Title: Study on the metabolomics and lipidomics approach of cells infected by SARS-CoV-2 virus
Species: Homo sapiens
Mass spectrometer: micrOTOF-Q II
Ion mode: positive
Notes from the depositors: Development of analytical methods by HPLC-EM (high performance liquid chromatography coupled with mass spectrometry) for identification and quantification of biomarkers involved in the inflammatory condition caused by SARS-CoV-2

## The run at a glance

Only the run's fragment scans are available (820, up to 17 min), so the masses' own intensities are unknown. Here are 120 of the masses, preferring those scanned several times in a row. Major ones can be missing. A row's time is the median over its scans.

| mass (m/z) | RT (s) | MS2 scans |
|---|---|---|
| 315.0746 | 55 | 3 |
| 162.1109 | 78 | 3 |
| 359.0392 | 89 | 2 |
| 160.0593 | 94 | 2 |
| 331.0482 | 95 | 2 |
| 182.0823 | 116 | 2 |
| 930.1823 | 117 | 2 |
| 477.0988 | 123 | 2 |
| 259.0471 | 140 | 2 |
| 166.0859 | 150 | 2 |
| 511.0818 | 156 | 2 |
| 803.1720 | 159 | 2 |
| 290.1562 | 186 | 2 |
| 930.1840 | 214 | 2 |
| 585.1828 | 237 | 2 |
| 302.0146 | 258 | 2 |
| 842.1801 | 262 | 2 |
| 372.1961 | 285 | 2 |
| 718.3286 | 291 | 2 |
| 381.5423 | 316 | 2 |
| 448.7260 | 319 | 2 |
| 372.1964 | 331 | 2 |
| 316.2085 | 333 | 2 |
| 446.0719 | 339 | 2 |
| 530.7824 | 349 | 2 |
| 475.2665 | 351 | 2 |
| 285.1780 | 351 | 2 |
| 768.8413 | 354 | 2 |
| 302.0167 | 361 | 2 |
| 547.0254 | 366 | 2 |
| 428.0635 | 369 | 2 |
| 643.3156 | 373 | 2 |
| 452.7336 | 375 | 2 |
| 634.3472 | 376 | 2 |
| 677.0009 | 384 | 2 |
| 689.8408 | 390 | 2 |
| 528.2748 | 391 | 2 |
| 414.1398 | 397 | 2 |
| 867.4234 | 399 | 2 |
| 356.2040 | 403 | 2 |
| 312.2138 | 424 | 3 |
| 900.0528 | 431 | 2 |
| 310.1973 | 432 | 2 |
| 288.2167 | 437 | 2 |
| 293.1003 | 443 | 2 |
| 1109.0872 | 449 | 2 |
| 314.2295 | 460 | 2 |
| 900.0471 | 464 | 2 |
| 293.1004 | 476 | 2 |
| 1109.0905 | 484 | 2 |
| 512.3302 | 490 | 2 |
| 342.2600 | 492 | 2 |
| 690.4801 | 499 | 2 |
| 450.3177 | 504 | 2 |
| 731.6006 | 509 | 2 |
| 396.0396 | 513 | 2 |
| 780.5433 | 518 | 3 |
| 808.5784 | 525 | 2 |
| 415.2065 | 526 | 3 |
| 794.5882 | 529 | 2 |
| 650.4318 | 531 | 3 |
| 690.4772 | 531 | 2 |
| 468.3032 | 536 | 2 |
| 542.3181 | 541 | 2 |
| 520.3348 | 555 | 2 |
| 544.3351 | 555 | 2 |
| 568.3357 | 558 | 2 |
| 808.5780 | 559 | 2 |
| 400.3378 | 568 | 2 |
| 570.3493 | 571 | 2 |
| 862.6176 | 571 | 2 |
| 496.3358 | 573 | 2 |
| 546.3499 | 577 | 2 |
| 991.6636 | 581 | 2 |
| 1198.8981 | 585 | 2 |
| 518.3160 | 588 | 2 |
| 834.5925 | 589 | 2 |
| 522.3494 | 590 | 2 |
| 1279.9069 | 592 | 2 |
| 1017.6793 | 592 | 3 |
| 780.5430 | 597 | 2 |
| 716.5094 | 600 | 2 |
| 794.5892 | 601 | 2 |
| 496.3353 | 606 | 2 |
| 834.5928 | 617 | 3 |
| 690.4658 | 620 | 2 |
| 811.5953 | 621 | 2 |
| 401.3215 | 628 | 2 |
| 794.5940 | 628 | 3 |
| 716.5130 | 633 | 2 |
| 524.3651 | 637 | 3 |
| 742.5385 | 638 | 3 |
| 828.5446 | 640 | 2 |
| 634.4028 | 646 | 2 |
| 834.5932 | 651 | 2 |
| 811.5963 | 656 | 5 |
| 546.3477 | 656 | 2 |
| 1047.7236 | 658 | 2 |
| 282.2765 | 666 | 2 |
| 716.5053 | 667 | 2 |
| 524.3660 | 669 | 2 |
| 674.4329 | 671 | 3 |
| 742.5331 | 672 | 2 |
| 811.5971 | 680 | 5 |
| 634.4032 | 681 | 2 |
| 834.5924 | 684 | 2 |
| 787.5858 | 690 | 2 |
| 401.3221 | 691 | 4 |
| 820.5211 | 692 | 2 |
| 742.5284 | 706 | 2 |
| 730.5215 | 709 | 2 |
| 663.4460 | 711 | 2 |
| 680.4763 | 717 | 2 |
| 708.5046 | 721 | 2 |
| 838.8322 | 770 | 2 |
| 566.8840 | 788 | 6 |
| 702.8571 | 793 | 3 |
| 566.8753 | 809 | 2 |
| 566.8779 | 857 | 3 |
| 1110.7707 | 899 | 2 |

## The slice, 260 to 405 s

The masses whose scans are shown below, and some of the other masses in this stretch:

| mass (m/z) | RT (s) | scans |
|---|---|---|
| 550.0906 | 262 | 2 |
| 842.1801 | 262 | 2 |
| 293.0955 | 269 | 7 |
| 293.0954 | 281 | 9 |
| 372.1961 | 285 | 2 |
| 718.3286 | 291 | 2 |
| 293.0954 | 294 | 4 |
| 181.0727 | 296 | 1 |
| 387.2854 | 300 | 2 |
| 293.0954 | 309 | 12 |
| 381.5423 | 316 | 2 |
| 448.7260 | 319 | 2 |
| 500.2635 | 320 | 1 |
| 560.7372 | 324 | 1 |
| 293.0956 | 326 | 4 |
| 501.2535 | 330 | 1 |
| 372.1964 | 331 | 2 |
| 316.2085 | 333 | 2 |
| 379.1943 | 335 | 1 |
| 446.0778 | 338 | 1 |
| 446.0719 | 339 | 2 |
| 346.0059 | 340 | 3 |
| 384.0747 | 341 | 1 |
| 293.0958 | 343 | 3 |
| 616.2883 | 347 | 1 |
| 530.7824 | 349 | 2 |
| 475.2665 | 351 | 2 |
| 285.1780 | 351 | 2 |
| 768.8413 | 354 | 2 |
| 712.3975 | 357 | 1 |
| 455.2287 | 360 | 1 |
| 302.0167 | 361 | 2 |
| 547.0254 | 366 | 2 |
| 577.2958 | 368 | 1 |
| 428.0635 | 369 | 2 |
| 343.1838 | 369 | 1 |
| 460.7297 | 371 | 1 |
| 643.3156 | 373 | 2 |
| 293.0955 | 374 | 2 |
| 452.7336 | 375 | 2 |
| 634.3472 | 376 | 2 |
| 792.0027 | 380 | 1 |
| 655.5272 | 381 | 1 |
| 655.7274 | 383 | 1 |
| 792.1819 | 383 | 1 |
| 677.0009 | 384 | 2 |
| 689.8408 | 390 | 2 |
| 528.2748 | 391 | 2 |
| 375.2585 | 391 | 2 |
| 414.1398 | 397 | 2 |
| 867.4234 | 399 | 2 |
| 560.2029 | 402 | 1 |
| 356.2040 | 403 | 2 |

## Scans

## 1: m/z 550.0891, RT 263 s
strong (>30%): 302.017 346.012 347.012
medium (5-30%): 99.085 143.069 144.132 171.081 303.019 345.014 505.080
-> Neutral losses: C8H13NO5 to 347.012.

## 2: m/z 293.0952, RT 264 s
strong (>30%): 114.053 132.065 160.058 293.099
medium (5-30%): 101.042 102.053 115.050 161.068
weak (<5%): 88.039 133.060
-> [M+H]+ of EDTA (C10H16N2O8); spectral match. O=C(O)CN(CCN(CC(=O)O)CC(=O)O)CC(=O)O. Class: Carboxylic acids and derivatives.
Annotated peaks:
  88.039 C3H6NO2+
  102.053 C4H8NO2+
  132.065 C5H10NO3+
  293.099 C10H17N2O8+ (precursor)

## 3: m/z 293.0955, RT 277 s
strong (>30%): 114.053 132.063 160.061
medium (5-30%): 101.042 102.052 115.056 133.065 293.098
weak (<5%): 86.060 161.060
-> [M+H]+ of EDTA (C10H16N2O8); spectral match. O=C(O)CN(CCN(CC(=O)O)CC(=O)O)CC(=O)O. (Carboxylic acids and derivatives).
Annotated peaks:
  86.060 C4H8NO+
  114.053 C5H8NO2+
  160.061 C6H10NO4+ (piece *CCN(CC(=O)O)CC(=O)O)
  293.098 C10H17N2O8+ (precursor)

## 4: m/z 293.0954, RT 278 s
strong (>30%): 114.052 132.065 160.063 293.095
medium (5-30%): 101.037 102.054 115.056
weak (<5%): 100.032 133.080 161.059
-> C10H16N2O8, seen as [M+H]+; assigned to EDTA, O=C(O)CN(CCN(CC(=O)O)CC(=O)O)CC(=O)O. (p = 0.93). Class: Carboxylic acids and derivatives.
Chance of each structure for C10H16N2O8 [M+H]+:
  EDTA, O=C(O)CN(CCN(CC(=O)O)CC(=O)O)CC(=O)O 0.93
  something else 0.07
Annotated peaks:
  101.037 C8H5+
  102.054 C4H8NO2+
  132.065 C5H10NO3+
  160.063 C9H8N2O+•
  293.095 C10H17N2O8+ (precursor)

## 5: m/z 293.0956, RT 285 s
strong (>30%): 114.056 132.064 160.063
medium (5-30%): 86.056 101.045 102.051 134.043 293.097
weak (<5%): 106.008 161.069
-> C10H16N2O8, seen as [M+H]+; assigned to EDTA, O=C(O)CN(CCN(CC(=O)O)CC(=O)O)CC(=O)O. (p = 0.93). Class: Carboxylic acids and derivatives.
Chance of each structure for C10H16N2O8 [M+H]+:
  EDTA, O=C(O)CN(CCN(CC(=O)O)CC(=O)O)CC(=O)O 0.93
  something else 0.07
Annotated peaks:
  132.064 C5H10NO3+
  134.043 C4H8NO4+ (piece *N(CC(=O)O)CC(=O)O)
  160.063 C9H8N2O+•
  161.069 C9H9N2O+
  293.097 C10H17N2O8+ (precursor)

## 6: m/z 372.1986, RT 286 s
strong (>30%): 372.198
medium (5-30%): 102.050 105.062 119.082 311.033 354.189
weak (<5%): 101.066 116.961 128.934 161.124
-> Neutral losses: H2O to 354.189.

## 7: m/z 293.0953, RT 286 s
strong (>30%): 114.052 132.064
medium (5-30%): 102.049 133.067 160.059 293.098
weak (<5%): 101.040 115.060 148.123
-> [M+H]+ of C10H16N2O8, probably EDTA, O=C(O)CN(CCN(CC(=O)O)CC(=O)O)CC(=O)O. (p = 0.80). Class: Carboxylic acids and derivatives. This scan alone may not settle the call.
Chance of each structure for C10H16N2O8 [M+H]+:
  EDTA, O=C(O)CN(CCN(CC(=O)O)CC(=O)O)CC(=O)O 0.80
  something else 0.20
Annotated peaks:
  132.064 C5H10NO3+
  160.059 C6H10NO4+ (piece *CCN(CC(=O)O)CC(=O)O)
  293.098 C10H17N2O8+ (precursor)

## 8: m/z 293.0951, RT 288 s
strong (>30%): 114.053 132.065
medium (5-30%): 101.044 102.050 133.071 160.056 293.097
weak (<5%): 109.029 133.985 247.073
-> [M+H]+ of C10H16N2O8, probably EDTA, O=C(O)CN(CCN(CC(=O)O)CC(=O)O)CC(=O)O. (p = 0.79). Class: Carboxylic acids and derivatives. This scan alone may not settle the call.
Chance of each structure for C10H16N2O8 [M+H]+:
  EDTA, O=C(O)CN(CCN(CC(=O)O)CC(=O)O)CC(=O)O 0.79
  something else 0.21
Annotated peaks:
  132.065 C5H10NO3+
  293.097 C10H17N2O8+ (precursor)

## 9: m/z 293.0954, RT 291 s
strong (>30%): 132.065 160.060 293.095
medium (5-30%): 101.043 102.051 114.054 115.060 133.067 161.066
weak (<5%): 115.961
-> C10H16N2O8, seen as [M+H]+; assigned to EDTA, O=C(O)CN(CCN(CC(=O)O)CC(=O)O)CC(=O)O. (p = 0.94). Class: Carboxylic acids and derivatives.
Chance of each structure for C10H16N2O8 [M+H]+:
  EDTA, O=C(O)CN(CCN(CC(=O)O)CC(=O)O)CC(=O)O 0.94
  something else 0.06
Annotated peaks:
  114.054 C5H8NO2+
  132.065 C5H10NO3+
  160.060 C6H10NO4+ (piece *CCN(CC(=O)O)CC(=O)O)
  293.095 C10H17N2O8+ (precursor)

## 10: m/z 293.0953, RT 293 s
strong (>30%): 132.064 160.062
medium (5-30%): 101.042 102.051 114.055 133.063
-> C10H16N2O8, seen as [M+H]+; assigned to EDTA, O=C(O)CN(CCN(CC(=O)O)CC(=O)O)CC(=O)O. (p = 0.95). Class: Carboxylic acids and derivatives.
Chance of each structure for C10H16N2O8 [M+H]+:
  EDTA, O=C(O)CN(CCN(CC(=O)O)CC(=O)O)CC(=O)O 0.95
  something else 0.05
Annotated peaks:
  114.055 C5H8NO2+
  132.064 C5H10NO3+
  133.063 C9H9O+
  160.062 C9H8N2O+•

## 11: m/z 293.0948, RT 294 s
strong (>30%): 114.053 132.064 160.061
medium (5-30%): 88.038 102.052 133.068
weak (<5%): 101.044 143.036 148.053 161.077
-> Ion formula probably C10H17N2O8+. This scan alone may not settle the call.

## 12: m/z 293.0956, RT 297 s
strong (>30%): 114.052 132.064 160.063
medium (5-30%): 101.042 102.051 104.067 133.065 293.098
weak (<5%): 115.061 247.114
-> Tentatively EDTA, O=C(O)CN(CCN(CC(=O)O)CC(=O)O)CC(=O)O (C10H16N2O8, [M+H]+). (p = 0.52). Class: Carboxylic acids and derivatives. This scan alone may not settle the call.
Chance of each structure for C10H16N2O8 [M+H]+:
  EDTA, O=C(O)CN(CCN(CC(=O)O)CC(=O)O)CC(=O)O 0.52
  O=C(O)CN(C=C(O)O)CCN(CC(=O)O)CC(=O)O 0.05
  O=COCN(CCN(CC(=O)O)CC(=O)O)CC(=O)O 0.04
  something else 0.39
Annotated peaks:
  132.064 C5H10NO3+
  160.063 C9H8N2O+•
  293.098 C10H17N2O8+ (precursor)

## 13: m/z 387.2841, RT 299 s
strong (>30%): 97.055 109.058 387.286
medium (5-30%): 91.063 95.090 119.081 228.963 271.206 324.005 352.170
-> The ion is C25H39O3+. This scan alone may not settle the call. Some main peaks are unassigned, so the spectrum may be mixed.

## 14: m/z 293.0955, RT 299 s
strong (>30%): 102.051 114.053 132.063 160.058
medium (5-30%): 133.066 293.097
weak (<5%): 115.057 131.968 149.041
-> Ion formula probably C10H17N2O8+. This scan alone may not settle the call.

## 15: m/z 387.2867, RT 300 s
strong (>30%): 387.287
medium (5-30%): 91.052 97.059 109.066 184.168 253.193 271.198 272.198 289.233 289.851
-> The ion is C25H39O3+.

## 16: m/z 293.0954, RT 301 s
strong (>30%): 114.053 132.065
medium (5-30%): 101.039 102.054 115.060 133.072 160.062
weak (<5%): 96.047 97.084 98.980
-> C10H16N2O8, seen as [M+H]+; assigned to EDTA, O=C(O)CN(CCN(CC(=O)O)CC(=O)O)CC(=O)O. (p = 0.94). Class: Carboxylic acids and derivatives.
Chance of each structure for C10H16N2O8 [M+H]+:
  EDTA, O=C(O)CN(CCN(CC(=O)O)CC(=O)O)CC(=O)O 0.94
  something else 0.06
Annotated peaks:
  102.054 C4H8NO2+
  132.065 C5H10NO3+
  160.062 C9H8N2O+•

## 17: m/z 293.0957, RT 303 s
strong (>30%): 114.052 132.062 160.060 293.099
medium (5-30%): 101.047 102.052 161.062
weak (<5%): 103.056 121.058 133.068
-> The ion is C10H17N2O8+. This scan alone may not settle the call.

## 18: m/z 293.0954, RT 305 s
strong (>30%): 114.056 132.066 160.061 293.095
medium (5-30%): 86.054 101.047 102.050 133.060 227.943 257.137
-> Ion formula probably C10H17N2O8+. This scan alone may not settle the call.

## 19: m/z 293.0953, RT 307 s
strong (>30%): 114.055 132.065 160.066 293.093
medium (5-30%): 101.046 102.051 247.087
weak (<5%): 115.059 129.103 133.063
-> [M+H]+ of C10H16N2O8, probably EDTA, O=C(O)CN(CCN(CC(=O)O)CC(=O)O)CC(=O)O. (p = 0.88). Class: Carboxylic acids and derivatives.
Chance of each structure for C10H16N2O8 [M+H]+:
  EDTA, O=C(O)CN(CCN(CC(=O)O)CC(=O)O)CC(=O)O 0.88
  something else 0.12
Annotated peaks:
  114.055 C5H8NO2+
  132.065 C5H10NO3+
  293.093 C10H17N2O8+ (precursor)

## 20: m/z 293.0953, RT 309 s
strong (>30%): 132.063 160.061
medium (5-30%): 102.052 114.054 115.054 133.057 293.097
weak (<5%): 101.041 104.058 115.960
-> The ion is C10H17N2O8+. This scan alone may not settle the call.

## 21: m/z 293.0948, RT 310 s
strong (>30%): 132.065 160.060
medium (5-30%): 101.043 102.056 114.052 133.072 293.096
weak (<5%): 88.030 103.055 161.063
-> C10H16N2O8, seen as [M+H]+; assigned to EDTA, O=C(O)CN(CCN(CC(=O)O)CC(=O)O)CC(=O)O. (p = 0.94). Class: Carboxylic acids and derivatives.
Chance of each structure for C10H16N2O8 [M+H]+:
  EDTA, O=C(O)CN(CCN(CC(=O)O)CC(=O)O)CC(=O)O 0.94
  something else 0.06
Annotated peaks:
  132.065 C5H10NO3+
  160.060 C6H10NO4+ (piece *CCN(CC(=O)O)CC(=O)O)
  293.096 C10H17N2O8+ (precursor)

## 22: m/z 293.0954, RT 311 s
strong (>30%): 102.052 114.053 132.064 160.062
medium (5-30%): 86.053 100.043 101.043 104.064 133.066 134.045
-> C10H16N2O8, seen as [M+H]+; assigned to EDTA, O=C(O)CN(CCN(CC(=O)O)CC(=O)O)CC(=O)O. (p = 0.93). Class: Carboxylic acids and derivatives.
Chance of each structure for C10H16N2O8 [M+H]+:
  EDTA, O=C(O)CN(CCN(CC(=O)O)CC(=O)O)CC(=O)O 0.93
  something else 0.07
Annotated peaks:
  114.053 C5H8NO2+
  132.064 C5H10NO3+
  134.045 C4H8NO4+ (piece *N(CC(=O)O)CC(=O)O)
  160.062 C9H8N2O+•

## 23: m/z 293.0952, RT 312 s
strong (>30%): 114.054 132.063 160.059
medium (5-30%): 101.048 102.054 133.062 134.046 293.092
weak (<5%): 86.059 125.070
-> The ion is C10H17N2O8+. This scan alone may not settle the call. (p = 0.96).
Annotated peaks:
  86.059 C4H8NO+
  102.054 C4H8NO2+
  114.054 C5H8NO2+
  125.070 C6H9N2O+
  160.059 C6H10NO4+

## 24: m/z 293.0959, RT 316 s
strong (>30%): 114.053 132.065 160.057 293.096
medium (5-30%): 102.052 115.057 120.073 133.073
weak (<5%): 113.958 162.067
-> The ion is C10H17N2O8+. This scan alone may not settle the call.

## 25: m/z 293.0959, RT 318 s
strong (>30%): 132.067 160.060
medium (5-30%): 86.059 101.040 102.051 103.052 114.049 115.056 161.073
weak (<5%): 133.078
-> [M+H]+ of C10H16N2O8, probably EDTA, O=C(O)CN(CCN(CC(=O)O)CC(=O)O)CC(=O)O. (p = 0.71). Class: Carboxylic acids and derivatives. This scan alone may not settle the call.
Chance of each structure for C10H16N2O8 [M+H]+:
  EDTA, O=C(O)CN(CCN(CC(=O)O)CC(=O)O)CC(=O)O 0.71
  O=CC(O)N(CCN(CC(=O)O)CC(=O)O)CC(=O)O 0.05
  something else 0.24
Annotated peaks:
  86.059 C4H8NO+
  132.067 C8H8N2+•
  160.060 C6H10NO4+ (piece *CCN(CC(=O)O)CC(=O)O)

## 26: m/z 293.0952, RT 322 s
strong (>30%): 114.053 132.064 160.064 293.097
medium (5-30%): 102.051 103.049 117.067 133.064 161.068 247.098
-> The ion is C10H17N2O8+. This scan alone may not settle the call.

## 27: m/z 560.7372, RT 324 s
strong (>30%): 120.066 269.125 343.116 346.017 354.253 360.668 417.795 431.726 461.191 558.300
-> Unknown.

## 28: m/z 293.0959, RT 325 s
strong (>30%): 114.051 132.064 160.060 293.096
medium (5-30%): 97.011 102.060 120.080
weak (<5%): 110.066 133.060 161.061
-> The ion is C10H17N2O8+.

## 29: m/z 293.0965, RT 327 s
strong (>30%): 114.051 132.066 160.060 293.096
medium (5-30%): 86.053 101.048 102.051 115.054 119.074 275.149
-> [M+H]+ of C10H16N2O8, probably EDTA, O=C(O)CN(CCN(CC(=O)O)CC(=O)O)CC(=O)O. (p = 0.71). Class: Carboxylic acids and derivatives. This scan alone may not settle the call.
Chance of each structure for C10H16N2O8 [M+H]+:
  EDTA, O=C(O)CN(CCN(CC(=O)O)CC(=O)O)CC(=O)O 0.71
  O=CC(O)N(CCN(CC(=O)O)CC(=O)O)CC(=O)O 0.05
  something else 0.24
Annotated peaks:
  132.066 C5H10NO3+
  160.060 C6H10NO4+ (piece *CCN(CC(=O)O)CC(=O)O)
  293.096 C10H17N2O8+ (precursor)

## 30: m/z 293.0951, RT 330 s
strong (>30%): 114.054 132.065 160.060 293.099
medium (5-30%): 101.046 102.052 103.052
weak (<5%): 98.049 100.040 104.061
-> C10H16N2O8, seen as [M+H]+; assigned to EDTA, O=C(O)CN(CCN(CC(=O)O)CC(=O)O)CC(=O)O. (p = 0.93).
Chance of each structure for C10H16N2O8 [M+H]+:
  EDTA, O=C(O)CN(CCN(CC(=O)O)CC(=O)O)CC(=O)O 0.93
  something else 0.07
Annotated peaks:
  114.054 C5H8NO2+
  132.065 C5H10NO3+
  160.060 C6H10NO4+ (piece *CCN(CC(=O)O)CC(=O)O)
  293.099 C10H17N2O8+ (precursor)

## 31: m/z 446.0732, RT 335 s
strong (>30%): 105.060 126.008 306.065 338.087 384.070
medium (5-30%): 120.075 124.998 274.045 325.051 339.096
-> Candidate ion formulas, none certain: C21H15F3N3O3S+, score 0.48.

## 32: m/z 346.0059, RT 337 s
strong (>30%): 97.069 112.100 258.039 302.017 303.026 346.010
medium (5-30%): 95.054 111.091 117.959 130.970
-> Neutral losses: CO2 to 302.017. By mass alone: 111.091 C6H11N2+.

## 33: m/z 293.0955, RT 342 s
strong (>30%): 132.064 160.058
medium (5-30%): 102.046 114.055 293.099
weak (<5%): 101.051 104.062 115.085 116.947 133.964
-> Ion formula probably C10H17N2O8+. The call may need more than this one scan.

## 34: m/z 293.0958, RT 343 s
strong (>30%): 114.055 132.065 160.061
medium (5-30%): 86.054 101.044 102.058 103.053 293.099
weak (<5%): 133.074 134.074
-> C10H16N2O8, seen as [M+H]+; assigned to EDTA, O=C(O)CN(CCN(CC(=O)O)CC(=O)O)CC(=O)O. (p = 0.91). Class: Carboxylic acids and derivatives.
Chance of each structure for C10H16N2O8 [M+H]+:
  EDTA, O=C(O)CN(CCN(CC(=O)O)CC(=O)O)CC(=O)O 0.91
  something else 0.09
Annotated peaks:
  103.053 C8H7+
  114.055 C5H8NO2+
  132.065 C5H10NO3+
  160.061 C9H8N2O+•
  293.099 C10H17N2O8+ (precursor)

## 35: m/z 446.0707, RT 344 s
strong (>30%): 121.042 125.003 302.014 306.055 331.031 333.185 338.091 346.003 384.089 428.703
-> Level 4: C16H20F3N3O4S | [M+K]+.
Annotated peaks:
  121.042 C3H9N2OS+
  346.003 C10H11F2KN3O4S+
  384.089 C15H18F3KN3O3+ loss of CH2OS

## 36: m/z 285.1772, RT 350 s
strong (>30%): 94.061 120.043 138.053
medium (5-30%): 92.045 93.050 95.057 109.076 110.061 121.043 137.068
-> The ion is C14H25N2O4+. Some main peaks are unassigned, so the spectrum may be mixed.

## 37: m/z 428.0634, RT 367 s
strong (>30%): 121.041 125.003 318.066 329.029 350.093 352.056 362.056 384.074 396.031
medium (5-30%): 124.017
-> Neutral losses: CO2 to 384.074.

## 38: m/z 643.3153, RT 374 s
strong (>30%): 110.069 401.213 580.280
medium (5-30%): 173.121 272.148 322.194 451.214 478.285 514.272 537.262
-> Neutral losses: C5H7NO3 to 514.272.

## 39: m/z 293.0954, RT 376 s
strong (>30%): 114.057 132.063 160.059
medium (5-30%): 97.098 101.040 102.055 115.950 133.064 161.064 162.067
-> Ion formula probably C10H17N2O8+. This scan alone may not settle the call.

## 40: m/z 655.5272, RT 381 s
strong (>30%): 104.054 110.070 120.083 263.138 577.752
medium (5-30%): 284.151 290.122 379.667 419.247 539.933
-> By mass alone: 110.070 C5H8N3+.

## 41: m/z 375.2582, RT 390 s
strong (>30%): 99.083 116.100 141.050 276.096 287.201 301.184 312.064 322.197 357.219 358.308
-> Not annotated.

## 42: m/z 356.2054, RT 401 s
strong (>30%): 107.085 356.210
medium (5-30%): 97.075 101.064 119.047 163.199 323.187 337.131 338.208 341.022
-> By mass alone: 107.085 C8H11+, 97.075 C5H9N2+.

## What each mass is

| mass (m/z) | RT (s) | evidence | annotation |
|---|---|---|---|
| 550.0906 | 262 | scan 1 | not assigned |
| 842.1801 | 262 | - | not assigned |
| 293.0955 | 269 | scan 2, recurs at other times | putatively EDTA, C10H16N2O8 [M+H]+, usually a lab contaminant (perhaps background, or a peak's tail) |
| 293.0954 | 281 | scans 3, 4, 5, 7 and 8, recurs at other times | putatively EDTA, C10H16N2O8 [M+H]+, usually a lab contaminant (perhaps background, or a peak's tail) |
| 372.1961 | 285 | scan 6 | not assigned |
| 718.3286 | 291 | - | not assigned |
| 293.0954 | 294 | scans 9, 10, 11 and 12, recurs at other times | EDTA, C10H16N2O8 [M+H]+, usually a lab contaminant (perhaps background, or a peak's tail) |
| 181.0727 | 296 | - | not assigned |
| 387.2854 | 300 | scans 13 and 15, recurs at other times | probably C25H39O3+ (the spectrum may be mixed) (perhaps background, or a peak's tail) |
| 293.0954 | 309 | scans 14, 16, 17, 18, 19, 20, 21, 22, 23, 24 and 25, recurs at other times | EDTA, C10H16N2O8 [M+H]+, usually a lab contaminant (perhaps background, or a peak's tail) |
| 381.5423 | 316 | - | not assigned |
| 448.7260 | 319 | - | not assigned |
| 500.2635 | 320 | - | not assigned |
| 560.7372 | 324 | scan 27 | not assigned |
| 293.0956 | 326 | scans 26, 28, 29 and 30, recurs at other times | likely EDTA, C10H16N2O8 [M+H]+, usually a lab contaminant (perhaps background, or a peak's tail) |
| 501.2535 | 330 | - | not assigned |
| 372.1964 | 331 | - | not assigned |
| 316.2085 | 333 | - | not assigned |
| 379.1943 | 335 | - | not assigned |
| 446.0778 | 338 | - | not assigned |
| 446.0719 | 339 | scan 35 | probably C16H20F3N3O4S [M+K]+ |
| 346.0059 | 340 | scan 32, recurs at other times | not assigned (perhaps background, or a peak's tail) |
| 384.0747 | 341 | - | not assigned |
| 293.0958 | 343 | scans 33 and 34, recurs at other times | EDTA, C10H16N2O8 [M+H]+, usually a lab contaminant (perhaps background, or a peak's tail) |
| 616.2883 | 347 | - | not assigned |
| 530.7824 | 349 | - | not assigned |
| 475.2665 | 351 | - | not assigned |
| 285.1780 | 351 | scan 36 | probably C14H25N2O4+ (the spectrum may be mixed) |
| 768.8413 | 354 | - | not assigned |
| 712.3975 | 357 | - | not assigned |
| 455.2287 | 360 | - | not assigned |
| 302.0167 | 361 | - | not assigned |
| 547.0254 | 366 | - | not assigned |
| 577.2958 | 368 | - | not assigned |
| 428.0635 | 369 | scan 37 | not assigned |
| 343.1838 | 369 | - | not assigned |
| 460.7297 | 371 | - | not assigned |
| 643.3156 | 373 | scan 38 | not assigned |
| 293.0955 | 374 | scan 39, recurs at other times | tentatively C10H17N2O8+ (perhaps background, or a peak's tail) |
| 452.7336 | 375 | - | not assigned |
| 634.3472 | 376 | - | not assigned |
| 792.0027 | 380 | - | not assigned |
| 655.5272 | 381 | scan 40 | not assigned |
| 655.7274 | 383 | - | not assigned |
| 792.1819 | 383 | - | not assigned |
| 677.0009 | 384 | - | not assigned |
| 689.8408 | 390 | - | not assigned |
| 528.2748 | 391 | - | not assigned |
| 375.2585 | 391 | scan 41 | not assigned |
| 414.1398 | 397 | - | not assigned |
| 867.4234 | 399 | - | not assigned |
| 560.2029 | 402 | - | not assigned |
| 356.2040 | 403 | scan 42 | not assigned |